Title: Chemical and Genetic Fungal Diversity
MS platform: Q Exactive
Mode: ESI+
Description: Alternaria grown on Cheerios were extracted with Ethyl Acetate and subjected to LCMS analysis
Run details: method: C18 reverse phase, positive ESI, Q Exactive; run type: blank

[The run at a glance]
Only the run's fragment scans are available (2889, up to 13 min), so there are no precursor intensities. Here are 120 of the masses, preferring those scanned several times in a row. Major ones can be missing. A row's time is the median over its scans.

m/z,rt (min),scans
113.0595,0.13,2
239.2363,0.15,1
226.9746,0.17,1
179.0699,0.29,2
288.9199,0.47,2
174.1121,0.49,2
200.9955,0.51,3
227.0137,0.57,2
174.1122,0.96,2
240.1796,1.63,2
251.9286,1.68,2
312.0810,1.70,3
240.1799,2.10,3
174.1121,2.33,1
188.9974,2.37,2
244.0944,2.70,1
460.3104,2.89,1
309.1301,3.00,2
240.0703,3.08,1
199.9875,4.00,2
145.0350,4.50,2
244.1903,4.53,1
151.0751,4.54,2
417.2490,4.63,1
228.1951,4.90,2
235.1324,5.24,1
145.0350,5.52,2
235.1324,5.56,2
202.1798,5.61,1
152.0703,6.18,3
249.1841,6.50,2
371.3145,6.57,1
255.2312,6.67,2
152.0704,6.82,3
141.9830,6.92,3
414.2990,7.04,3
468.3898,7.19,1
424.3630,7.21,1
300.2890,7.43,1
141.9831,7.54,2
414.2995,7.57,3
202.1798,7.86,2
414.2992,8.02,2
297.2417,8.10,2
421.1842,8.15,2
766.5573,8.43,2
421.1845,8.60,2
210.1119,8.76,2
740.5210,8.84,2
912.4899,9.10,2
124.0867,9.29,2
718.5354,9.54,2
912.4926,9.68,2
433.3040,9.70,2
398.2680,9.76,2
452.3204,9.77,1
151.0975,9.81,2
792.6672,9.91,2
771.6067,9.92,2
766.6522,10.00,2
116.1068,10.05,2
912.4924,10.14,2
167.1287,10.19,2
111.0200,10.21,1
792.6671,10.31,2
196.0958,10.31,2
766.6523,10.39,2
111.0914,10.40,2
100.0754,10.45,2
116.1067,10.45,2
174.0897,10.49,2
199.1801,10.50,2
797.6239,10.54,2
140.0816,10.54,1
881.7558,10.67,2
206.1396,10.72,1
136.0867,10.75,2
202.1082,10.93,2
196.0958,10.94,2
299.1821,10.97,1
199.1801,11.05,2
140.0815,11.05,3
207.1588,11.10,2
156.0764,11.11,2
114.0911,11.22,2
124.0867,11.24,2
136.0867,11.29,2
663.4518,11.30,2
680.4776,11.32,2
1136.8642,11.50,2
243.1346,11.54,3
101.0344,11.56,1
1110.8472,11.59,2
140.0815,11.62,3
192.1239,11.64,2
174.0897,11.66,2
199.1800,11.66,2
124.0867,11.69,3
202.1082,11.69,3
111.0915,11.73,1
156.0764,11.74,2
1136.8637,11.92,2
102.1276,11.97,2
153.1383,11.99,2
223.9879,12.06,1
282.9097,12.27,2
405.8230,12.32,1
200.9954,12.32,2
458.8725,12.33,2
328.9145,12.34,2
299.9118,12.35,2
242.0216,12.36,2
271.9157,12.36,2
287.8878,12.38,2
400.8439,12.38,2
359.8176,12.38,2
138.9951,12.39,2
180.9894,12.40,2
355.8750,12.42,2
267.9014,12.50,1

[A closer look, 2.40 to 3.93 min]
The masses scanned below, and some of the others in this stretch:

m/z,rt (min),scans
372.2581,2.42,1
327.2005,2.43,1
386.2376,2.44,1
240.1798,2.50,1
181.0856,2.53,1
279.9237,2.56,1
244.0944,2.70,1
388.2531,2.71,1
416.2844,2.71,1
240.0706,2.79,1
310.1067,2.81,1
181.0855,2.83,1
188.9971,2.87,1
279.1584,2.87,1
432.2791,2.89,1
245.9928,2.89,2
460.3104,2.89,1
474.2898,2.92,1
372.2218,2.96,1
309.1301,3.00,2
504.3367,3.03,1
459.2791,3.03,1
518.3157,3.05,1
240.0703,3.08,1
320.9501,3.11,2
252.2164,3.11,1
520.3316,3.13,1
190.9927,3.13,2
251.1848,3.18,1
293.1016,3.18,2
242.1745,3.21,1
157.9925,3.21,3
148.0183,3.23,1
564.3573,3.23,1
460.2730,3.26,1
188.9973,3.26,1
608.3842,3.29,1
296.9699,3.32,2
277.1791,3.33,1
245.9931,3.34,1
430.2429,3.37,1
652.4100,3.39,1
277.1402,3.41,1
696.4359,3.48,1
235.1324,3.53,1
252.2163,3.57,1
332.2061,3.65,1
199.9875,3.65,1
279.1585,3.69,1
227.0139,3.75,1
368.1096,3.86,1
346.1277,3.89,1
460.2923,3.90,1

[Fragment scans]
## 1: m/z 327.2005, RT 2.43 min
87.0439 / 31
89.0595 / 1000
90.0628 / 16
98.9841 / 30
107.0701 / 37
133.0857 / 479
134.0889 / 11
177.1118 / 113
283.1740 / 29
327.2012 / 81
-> Fragments: 177.1118 C8H17O4+, 133.0857 C6H13O3+, 89.0595 C4H9O2+. Best structure, with high confidence: heptaethylene glycol, OCCOCCOCCOCCOCCOCCOCCO (C14H30O8, [M+H]+). Likely class: Organooxygen compounds.
Candidates for C14H30O8 [M+H]+, with the chance of each: heptaethylene glycol, OCCOCCOCCOCCOCCOCCOCCO, p=99% | none of these, p=1%

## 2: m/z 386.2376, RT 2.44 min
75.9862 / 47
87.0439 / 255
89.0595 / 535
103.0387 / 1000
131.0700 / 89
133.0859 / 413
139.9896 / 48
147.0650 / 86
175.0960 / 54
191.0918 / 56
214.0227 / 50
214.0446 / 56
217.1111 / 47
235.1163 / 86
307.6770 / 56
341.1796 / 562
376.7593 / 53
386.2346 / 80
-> Ion C16H36NO9+, likely [M+NH4]+ of C16H32O9; structure open.
Candidates for C16H32O9 [M+NH4]+, with the chance of each: CCOC(=O)COCCOCCOCCOCCOCCOCCO, p=14% | none of these, p=86%

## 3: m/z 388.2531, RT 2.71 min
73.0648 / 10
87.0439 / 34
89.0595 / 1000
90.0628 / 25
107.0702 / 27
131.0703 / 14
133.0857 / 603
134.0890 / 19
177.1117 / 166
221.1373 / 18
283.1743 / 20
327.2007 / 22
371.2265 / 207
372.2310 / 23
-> Best structure, with high confidence: Octaethylene glycol, OCCOCCOCCOCCOCCOCCOCCOCCO (C16H34O9, [M+NH4]+). Likely class: Organooxygen compounds.
Candidates for C16H34O9 [M+NH4]+, with the chance of each: Octaethylene glycol, OCCOCCOCCOCCOCCOCCOCCOCCO, p=91% | none of these, p=9%

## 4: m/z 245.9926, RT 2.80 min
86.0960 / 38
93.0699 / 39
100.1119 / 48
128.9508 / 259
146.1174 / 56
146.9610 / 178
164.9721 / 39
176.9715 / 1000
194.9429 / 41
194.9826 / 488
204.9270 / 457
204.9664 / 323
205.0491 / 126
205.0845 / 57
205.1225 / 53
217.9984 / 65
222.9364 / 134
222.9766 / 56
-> Reads as inorganic or metal-containing ion.

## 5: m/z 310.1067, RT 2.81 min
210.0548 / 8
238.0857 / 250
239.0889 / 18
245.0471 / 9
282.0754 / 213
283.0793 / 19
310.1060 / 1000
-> Best ion formula, uncertain: C18H16NO4+.

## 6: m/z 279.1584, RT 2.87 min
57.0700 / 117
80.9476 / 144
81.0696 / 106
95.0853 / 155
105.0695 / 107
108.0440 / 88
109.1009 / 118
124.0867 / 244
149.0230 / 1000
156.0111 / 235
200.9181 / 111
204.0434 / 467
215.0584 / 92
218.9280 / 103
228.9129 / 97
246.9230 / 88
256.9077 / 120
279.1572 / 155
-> Fragment formulas: 149.0230 C8H5O3+, 95.0853 C7H11+. Tentatively Dibutyl phthalate, CCCCOC(=O)c1ccccc1C(=O)OCCCC or a related isomer (C16H22O4, [M+H]+). Likely class: Benzene and substituted derivatives.
Candidates for C16H22O4 [M+H]+, with the chance of each: Dibutyl phthalate, CCCCOC(=O)c1ccccc1C(=O)OCCCC, p=8% | MEHP, CCCCC(CC)COC(=O)c1ccccc1C(=O)O, p=5% | Diisobutyl phthalate, CC(C)COC(=O)c1ccccc1C(=O)OCC(C)C, p=5% | Octyl hydrogen phthalate, CCCCCCCCOC(=O)c1ccccc1C(=O)O, p=4% | none of these, p=78%

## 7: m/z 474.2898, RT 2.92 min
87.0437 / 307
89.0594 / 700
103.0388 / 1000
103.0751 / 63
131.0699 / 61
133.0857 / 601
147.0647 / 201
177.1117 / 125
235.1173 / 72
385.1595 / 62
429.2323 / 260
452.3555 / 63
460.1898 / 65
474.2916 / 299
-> Ion C20H44NO11+, likely [M+NH4]+ of C20H40O11; structure open.
Candidates for C20H40O11 [M+NH4]+, with the chance of each: CCOC(=O)COCCOCCOCCOCCOCCOCCOCCOCCO (in silico), p=19% | none of these, p=81%

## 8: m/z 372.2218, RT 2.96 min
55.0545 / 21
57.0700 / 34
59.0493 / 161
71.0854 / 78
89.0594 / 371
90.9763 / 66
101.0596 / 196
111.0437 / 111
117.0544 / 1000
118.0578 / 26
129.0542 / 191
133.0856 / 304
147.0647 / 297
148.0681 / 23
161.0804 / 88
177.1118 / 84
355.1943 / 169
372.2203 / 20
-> Fragments: 117.0544 C5H9O3+, 89.0594 C4H9O2+. Tentatively COC(=O)COCCOCCOCCOCCOCCOCCO (C15H30O9, [M+NH4]+). Likely class: Carboxylic acids and derivatives.
Candidates for C15H30O9 [M+NH4]+, with the chance of each: COC(=O)COCCOCCOCCOCCOCCOCCO, p=70% | O=C(O)CCOCCOCCOCCOCCOCCOCCO, p=5% | none of these, p=25%

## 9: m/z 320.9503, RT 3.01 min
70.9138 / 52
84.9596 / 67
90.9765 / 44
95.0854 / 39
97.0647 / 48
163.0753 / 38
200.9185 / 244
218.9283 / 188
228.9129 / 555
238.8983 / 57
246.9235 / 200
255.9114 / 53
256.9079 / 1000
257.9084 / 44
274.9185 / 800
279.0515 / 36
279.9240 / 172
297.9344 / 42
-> Reads as inorganic or metal-containing ion.

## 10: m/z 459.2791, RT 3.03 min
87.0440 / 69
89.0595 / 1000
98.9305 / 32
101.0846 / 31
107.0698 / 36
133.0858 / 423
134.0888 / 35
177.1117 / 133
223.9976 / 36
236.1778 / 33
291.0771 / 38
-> Peaks explained: 177.1117 C8H17O4+, 133.0858 C6H13O3+, 89.0595 C4H9O2+, 87.0440 C4H7O2+. Best structure, with high confidence: decaethylene glycol, OCCOCCOCCOCCOCCOCCOCCOCCOCCOCCO (C20H42O11, [M+H]+). Likely class: Organooxygen compounds.
Candidates for C20H42O11 [M+H]+, with the chance of each: decaethylene glycol, OCCOCCOCCOCCOCCOCCOCCOCCOCCOCCO, p=90% | none of these, p=10%

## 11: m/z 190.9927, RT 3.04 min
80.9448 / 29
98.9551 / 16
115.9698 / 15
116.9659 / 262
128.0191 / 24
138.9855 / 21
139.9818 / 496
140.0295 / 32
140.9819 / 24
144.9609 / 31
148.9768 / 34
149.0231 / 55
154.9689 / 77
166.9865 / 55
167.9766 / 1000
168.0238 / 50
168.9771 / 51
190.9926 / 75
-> Reads as inorganic or metal-containing ion.

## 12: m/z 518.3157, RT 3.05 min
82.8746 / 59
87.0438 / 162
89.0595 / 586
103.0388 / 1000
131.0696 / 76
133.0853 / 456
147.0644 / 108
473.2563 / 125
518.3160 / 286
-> Ion C22H48NO12+, likely [M+NH4]+ of C22H44O12; structure open. Likely class: Carboxylic acids and derivatives.
Candidates for C22H44O12 [M+NH4]+, with the chance of each: CCOC(=O)COCCOCCOCCOCCOCCOCCOCCOCCOCCO (in silico), p=20% | COC(=O)CCOCCOCCOCCOCCOCCOCCOCCOCCOCCO, p=3% | none of these, p=77%

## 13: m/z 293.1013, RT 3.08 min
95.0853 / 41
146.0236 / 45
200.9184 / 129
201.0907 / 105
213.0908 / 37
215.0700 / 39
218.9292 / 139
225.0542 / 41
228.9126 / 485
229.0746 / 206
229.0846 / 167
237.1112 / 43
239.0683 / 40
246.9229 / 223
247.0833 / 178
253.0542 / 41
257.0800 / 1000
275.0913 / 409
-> Losses from the precursor: H2O to 275.0913, 2 H2O to 257.0800, CH2O2 + H2O to 229.0846. Peaks explained: 275.0913 C15H15O5+, 257.0800 C15H13O4+, 229.0846 C14H13O3+. [M+H]+ of C15H16O6, probably Altenuene, COc1cc(O)c2c(c1)C1=CC(O)C(O)CC1(C)OC2=O. Likely class: Benzopyrans.
Candidates for C15H16O6 [M+H]+, with the chance of each: Altenuene, COc1cc(O)c2c(c1)C1=CC(O)C(O)CC1(C)OC2=O, p=78% | none of these, p=22%

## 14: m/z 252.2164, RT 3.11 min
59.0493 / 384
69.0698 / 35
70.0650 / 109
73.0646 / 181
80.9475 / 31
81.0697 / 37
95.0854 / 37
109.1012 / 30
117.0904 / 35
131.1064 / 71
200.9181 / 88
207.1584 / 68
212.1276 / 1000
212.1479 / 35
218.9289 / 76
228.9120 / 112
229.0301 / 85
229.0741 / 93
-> Ion formula C12H30NO4+; adduct and structure open. A better scan would help confirm this. Much of the strong signal is not assigned to this ion.

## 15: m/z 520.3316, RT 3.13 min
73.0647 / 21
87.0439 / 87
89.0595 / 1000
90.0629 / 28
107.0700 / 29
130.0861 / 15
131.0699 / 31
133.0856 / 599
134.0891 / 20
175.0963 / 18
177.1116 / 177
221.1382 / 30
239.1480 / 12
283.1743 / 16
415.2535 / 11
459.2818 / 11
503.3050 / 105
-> Neutral formula C22H46O12 ([M+NH4]+); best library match undecaethylene glycol, SMILES OCCOCCOCCOCCOCCOCCOCCOCCOCCOCCOCCO. (Organic oxygen compounds > Organooxygen compounds)

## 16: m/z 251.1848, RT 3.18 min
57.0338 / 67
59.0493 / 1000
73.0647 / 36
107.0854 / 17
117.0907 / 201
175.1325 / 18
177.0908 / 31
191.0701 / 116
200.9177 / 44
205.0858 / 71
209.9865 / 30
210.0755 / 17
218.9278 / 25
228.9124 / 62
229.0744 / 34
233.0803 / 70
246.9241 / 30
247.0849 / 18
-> Ion C12H27O5+, likely [M+H]+ of C12H26O5; structure open. Likely class: Organooxygen compounds. A better scan would help confirm this.
Candidates for C12H26O5 [M+H]+, with the chance of each: Tetrapropylene glycol, CC(O)COC(C)COC(C)COC(C)CO, p=47% | CC(O)COC(C)COCC(C)OCC(C)O, p=5% | 1-[2-[2-(2-hydroxypropoxy)propoxy]propoxy]propan-2-ol, CC(O)COCC(C)OCC(C)OCC(C)O, p=5% | CC(O)COCC(C)OC(C)COCC(C)O, p=4% | none of these, p=39%

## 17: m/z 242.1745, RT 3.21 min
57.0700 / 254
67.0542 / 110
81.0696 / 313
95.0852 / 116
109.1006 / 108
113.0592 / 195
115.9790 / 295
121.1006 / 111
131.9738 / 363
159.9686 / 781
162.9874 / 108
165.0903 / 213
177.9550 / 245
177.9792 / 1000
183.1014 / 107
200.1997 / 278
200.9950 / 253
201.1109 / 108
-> Losses from the precursor: C3H9N to 183.1014. Best ion formula, uncertain: C13H24NO3+. Another ion of the same compound would help confirm this. Much of the strong signal is not assigned to this ion.

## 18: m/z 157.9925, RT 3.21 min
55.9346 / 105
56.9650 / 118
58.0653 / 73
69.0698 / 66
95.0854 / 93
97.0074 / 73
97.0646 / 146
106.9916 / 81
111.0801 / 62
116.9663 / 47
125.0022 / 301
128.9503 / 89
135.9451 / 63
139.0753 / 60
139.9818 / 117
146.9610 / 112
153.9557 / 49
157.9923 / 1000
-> Losses from the precursor: H2O to 139.9818. No formula scored well. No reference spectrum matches.

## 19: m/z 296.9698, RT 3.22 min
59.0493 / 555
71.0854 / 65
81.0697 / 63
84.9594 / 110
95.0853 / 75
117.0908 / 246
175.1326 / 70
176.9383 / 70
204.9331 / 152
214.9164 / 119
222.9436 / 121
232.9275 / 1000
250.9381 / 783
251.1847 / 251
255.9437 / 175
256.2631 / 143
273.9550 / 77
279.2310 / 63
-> Reads as inorganic or metal-containing ion. A better scan would help confirm this.

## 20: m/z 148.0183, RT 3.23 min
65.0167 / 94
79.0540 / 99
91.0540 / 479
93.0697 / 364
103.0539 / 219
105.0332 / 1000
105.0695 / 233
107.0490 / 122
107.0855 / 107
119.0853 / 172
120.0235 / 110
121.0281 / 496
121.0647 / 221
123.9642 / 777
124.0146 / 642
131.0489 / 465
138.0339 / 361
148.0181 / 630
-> Losses from the precursor: CO to 120.0235. No formula scored well. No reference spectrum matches.

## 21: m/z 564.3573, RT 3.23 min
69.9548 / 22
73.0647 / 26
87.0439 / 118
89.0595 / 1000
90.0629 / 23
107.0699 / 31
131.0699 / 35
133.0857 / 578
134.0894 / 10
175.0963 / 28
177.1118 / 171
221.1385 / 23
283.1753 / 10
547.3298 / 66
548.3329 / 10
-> Assigned ions: 177.1118 C8H17O4+, 133.0857 C6H13O3+, 89.0595 C4H9O2+. dodecaethylene glycol, C24H50O13, [M+NH4]+, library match (level 2). SMILES C(CO)OCCOCCOCCOCCOCCOCCOCCOCCOCCOCCOCCO. Compound class: Organic oxygen compounds / Organooxygen compounds.

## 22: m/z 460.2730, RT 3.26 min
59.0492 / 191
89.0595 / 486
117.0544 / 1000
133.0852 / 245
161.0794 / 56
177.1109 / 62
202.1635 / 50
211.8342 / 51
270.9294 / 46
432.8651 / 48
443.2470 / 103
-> Losses from the precursor: NH3 to 443.2470. Assigned ions: 443.2470 C19H39O11+, 177.1109 C8H17O4+, 133.0852 C6H13O3+, 117.0544 C5H9O3+, 89.0595 C4H9O2+, 59.0492 C3H7O+. [M+NH4]+ of C19H38O11, probably COC(=O)COCCOCCOCCOCCOCCOCCOCCOCCO. Likely class: Carboxylic acids and derivatives.
Candidates for C19H38O11 [M+NH4]+, with the chance of each: COC(=O)COCCOCCOCCOCCOCCOCCOCCOCCO, p=73% | O=C(O)CCOCCOCCOCCOCCOCCOCCOCCOCCO, p=5% | none of these, p=22%

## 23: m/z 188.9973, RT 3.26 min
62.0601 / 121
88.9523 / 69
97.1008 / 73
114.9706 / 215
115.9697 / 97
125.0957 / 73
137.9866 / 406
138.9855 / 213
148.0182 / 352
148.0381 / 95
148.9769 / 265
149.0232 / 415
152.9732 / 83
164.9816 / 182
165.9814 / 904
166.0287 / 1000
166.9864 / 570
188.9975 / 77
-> No formula scored well. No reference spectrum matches.

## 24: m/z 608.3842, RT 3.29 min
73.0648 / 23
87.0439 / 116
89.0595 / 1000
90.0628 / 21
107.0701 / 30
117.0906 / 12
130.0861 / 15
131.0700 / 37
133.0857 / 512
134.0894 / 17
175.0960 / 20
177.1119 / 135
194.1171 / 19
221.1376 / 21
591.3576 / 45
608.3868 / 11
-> Tentative: HO-PEG13-OH (C26H54O14, [M+NH4]+), OCCOCCOCCOCCOCCOCCOCCOCCOCCOCCOCCOCCOCCO, or a close isomer.

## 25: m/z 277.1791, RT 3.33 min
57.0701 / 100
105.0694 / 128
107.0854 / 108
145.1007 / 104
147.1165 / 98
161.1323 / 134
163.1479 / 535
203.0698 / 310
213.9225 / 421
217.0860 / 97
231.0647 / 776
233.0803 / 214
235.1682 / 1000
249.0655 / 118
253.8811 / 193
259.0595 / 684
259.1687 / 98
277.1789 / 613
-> Losses from the precursor: C2H2O to 235.1682. Best ion formula, uncertain: C17H25O3+.

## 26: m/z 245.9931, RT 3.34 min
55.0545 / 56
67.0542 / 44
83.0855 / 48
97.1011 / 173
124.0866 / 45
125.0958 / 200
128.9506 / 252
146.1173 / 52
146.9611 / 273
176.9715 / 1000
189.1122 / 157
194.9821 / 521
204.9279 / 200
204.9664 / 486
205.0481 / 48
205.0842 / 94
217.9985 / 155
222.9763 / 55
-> Reads as inorganic or metal-containing ion.

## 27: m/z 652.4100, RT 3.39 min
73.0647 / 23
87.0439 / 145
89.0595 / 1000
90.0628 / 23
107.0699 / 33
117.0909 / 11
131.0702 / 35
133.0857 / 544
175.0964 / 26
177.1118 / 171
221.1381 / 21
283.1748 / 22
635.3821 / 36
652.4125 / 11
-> Tentative: HO-PEG14-OH (C28H58O15, [M+NH4]+), OCCOCCOCCOCCOCCOCCOCCOCCOCCOCCOCCOCCOCCOCCO, or a close isomer.

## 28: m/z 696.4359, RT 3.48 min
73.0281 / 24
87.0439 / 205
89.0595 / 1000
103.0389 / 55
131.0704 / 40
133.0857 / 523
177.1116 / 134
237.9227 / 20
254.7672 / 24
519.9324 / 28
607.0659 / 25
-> Fragment formulas: 177.1116 C8H17O4+, 133.0857 C6H13O3+, 103.0389 C4H7O3+, 89.0595 C4H9O2+, 87.0439 C4H7O2+. [M+NH4]+ of C30H62O16, probably HO-PEG15-OH, OCCOCCOCCOCCOCCOCCOCCOCCOCCOCCOCCOCCOCCOCCOCCO. Likely class: Organooxygen compounds.
Candidates for C30H62O16 [M+NH4]+, with the chance of each: HO-PEG15-OH, OCCOCCOCCOCCOCCOCCOCCOCCOCCOCCOCCOCCOCCOCCOCCO, p=89% | none of these, p=11%

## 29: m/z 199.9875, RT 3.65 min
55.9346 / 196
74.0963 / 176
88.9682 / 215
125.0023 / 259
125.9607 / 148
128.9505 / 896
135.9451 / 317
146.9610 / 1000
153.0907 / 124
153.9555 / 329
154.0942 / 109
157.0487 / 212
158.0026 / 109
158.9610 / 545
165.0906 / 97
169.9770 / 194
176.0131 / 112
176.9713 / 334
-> Reads as iron adduct ion (FeC5H8N2O3+).

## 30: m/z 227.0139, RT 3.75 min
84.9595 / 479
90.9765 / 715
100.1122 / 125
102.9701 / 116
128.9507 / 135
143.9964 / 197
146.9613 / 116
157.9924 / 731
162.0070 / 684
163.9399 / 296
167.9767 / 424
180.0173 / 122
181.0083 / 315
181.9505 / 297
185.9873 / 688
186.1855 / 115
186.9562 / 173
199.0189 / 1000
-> Losses from the precursor: CO to 199.0189, CH2O2 to 181.0083. No formula scored well. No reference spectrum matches.

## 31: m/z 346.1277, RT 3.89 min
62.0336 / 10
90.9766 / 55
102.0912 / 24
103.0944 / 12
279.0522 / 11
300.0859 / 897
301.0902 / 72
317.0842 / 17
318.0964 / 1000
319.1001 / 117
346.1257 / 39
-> Ion formula C18H20NO6+; adduct and structure open.

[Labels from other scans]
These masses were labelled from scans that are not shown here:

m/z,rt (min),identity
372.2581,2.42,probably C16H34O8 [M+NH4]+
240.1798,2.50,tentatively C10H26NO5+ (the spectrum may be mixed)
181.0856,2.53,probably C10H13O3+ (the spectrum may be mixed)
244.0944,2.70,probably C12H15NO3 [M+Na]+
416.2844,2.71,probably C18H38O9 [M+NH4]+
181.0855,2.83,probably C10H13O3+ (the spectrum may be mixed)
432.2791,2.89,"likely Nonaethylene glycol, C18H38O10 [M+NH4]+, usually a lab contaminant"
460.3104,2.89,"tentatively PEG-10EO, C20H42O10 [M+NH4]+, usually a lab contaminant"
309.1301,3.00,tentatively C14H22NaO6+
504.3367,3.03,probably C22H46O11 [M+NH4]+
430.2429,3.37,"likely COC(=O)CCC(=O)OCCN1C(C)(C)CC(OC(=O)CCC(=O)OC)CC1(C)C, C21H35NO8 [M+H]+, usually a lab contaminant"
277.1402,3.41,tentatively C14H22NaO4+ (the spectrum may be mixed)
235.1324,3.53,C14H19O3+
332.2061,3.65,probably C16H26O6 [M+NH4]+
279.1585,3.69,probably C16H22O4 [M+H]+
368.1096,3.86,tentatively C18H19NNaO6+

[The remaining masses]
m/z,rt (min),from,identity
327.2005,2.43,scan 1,"heptaethylene glycol, C14H30O8 [M+H]+, usually a lab contaminant"
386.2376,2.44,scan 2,probably C16H32O9 [M+NH4]+
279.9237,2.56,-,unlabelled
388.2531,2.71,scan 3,"Octaethylene glycol, C16H34O9 [M+NH4]+, usually a lab contaminant"
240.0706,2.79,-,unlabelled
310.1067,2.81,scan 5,tentatively C18H16NO4+
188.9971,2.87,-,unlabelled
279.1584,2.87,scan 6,"tentatively Dibutyl phthalate or an isomer, C16H22O4 [M+H]+, usually a lab contaminant"
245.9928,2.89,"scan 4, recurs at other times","probably an inorganic or metal-containing ion (perhaps background, or a peak's tail)"
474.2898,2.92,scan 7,probably C20H40O11 [M+NH4]+
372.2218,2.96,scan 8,"tentatively COC(=O)COCCOCCOCCOCCOCCOCCO, C15H30O9 [M+NH4]+, usually a lab contaminant"
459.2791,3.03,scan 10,"decaethylene glycol, C20H42O11 [M+H]+, usually a lab contaminant"
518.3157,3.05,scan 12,probably C22H44O12 [M+NH4]+
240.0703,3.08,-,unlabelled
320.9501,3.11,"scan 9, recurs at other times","probably an inorganic or metal-containing ion (perhaps background, or a peak's tail)"
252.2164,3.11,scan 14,probably C12H30NO4+ (the spectrum may be mixed)
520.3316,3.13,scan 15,"putatively undecaethylene glycol, C22H46O12 [M+NH4]+, usually a lab contaminant"
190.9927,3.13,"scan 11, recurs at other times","probably an inorganic or metal-containing ion (perhaps background, or a peak's tail)"
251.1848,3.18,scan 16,probably C12H26O5 [M+H]+
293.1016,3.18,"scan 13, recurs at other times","likely Altenuene, C15H16O6 [M+H]+ (perhaps background, or a peak's tail)"
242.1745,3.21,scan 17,tentatively C13H24NO3+ (the spectrum may be mixed)
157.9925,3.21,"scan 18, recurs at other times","unlabelled (perhaps background, or a peak's tail)"
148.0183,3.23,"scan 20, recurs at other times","unlabelled (perhaps background, or a peak's tail)"
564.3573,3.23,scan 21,"putatively dodecaethylene glycol, C24H50O13 [M+NH4]+, usually a lab contaminant"
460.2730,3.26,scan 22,"likely COC(=O)COCCOCCOCCOCCOCCOCCOCCOCCO, C19H38O11 [M+NH4]+, usually a lab contaminant"
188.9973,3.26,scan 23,unlabelled
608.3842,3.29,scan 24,"tentatively HO-PEG13-OH or an isomer, C26H54O14 [M+NH4]+, usually a lab contaminant"
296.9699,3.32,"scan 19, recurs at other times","probably an inorganic or metal-containing ion (perhaps background, or a peak's tail)"
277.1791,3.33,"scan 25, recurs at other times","tentatively C17H25O3+ (perhaps background, or a peak's tail)"
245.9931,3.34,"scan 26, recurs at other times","probably an inorganic or metal-containing ion (perhaps background, or a peak's tail)"
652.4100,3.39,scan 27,"tentatively HO-PEG14-OH or an isomer, C28H58O15 [M+NH4]+, usually a lab contaminant"
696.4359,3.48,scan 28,"likely HO-PEG15-OH, C30H62O16 [M+NH4]+, usually a lab contaminant"
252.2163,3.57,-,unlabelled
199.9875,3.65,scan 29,probably an iron adduct ion
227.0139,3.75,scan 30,unlabelled
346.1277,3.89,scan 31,C18H20NO6+
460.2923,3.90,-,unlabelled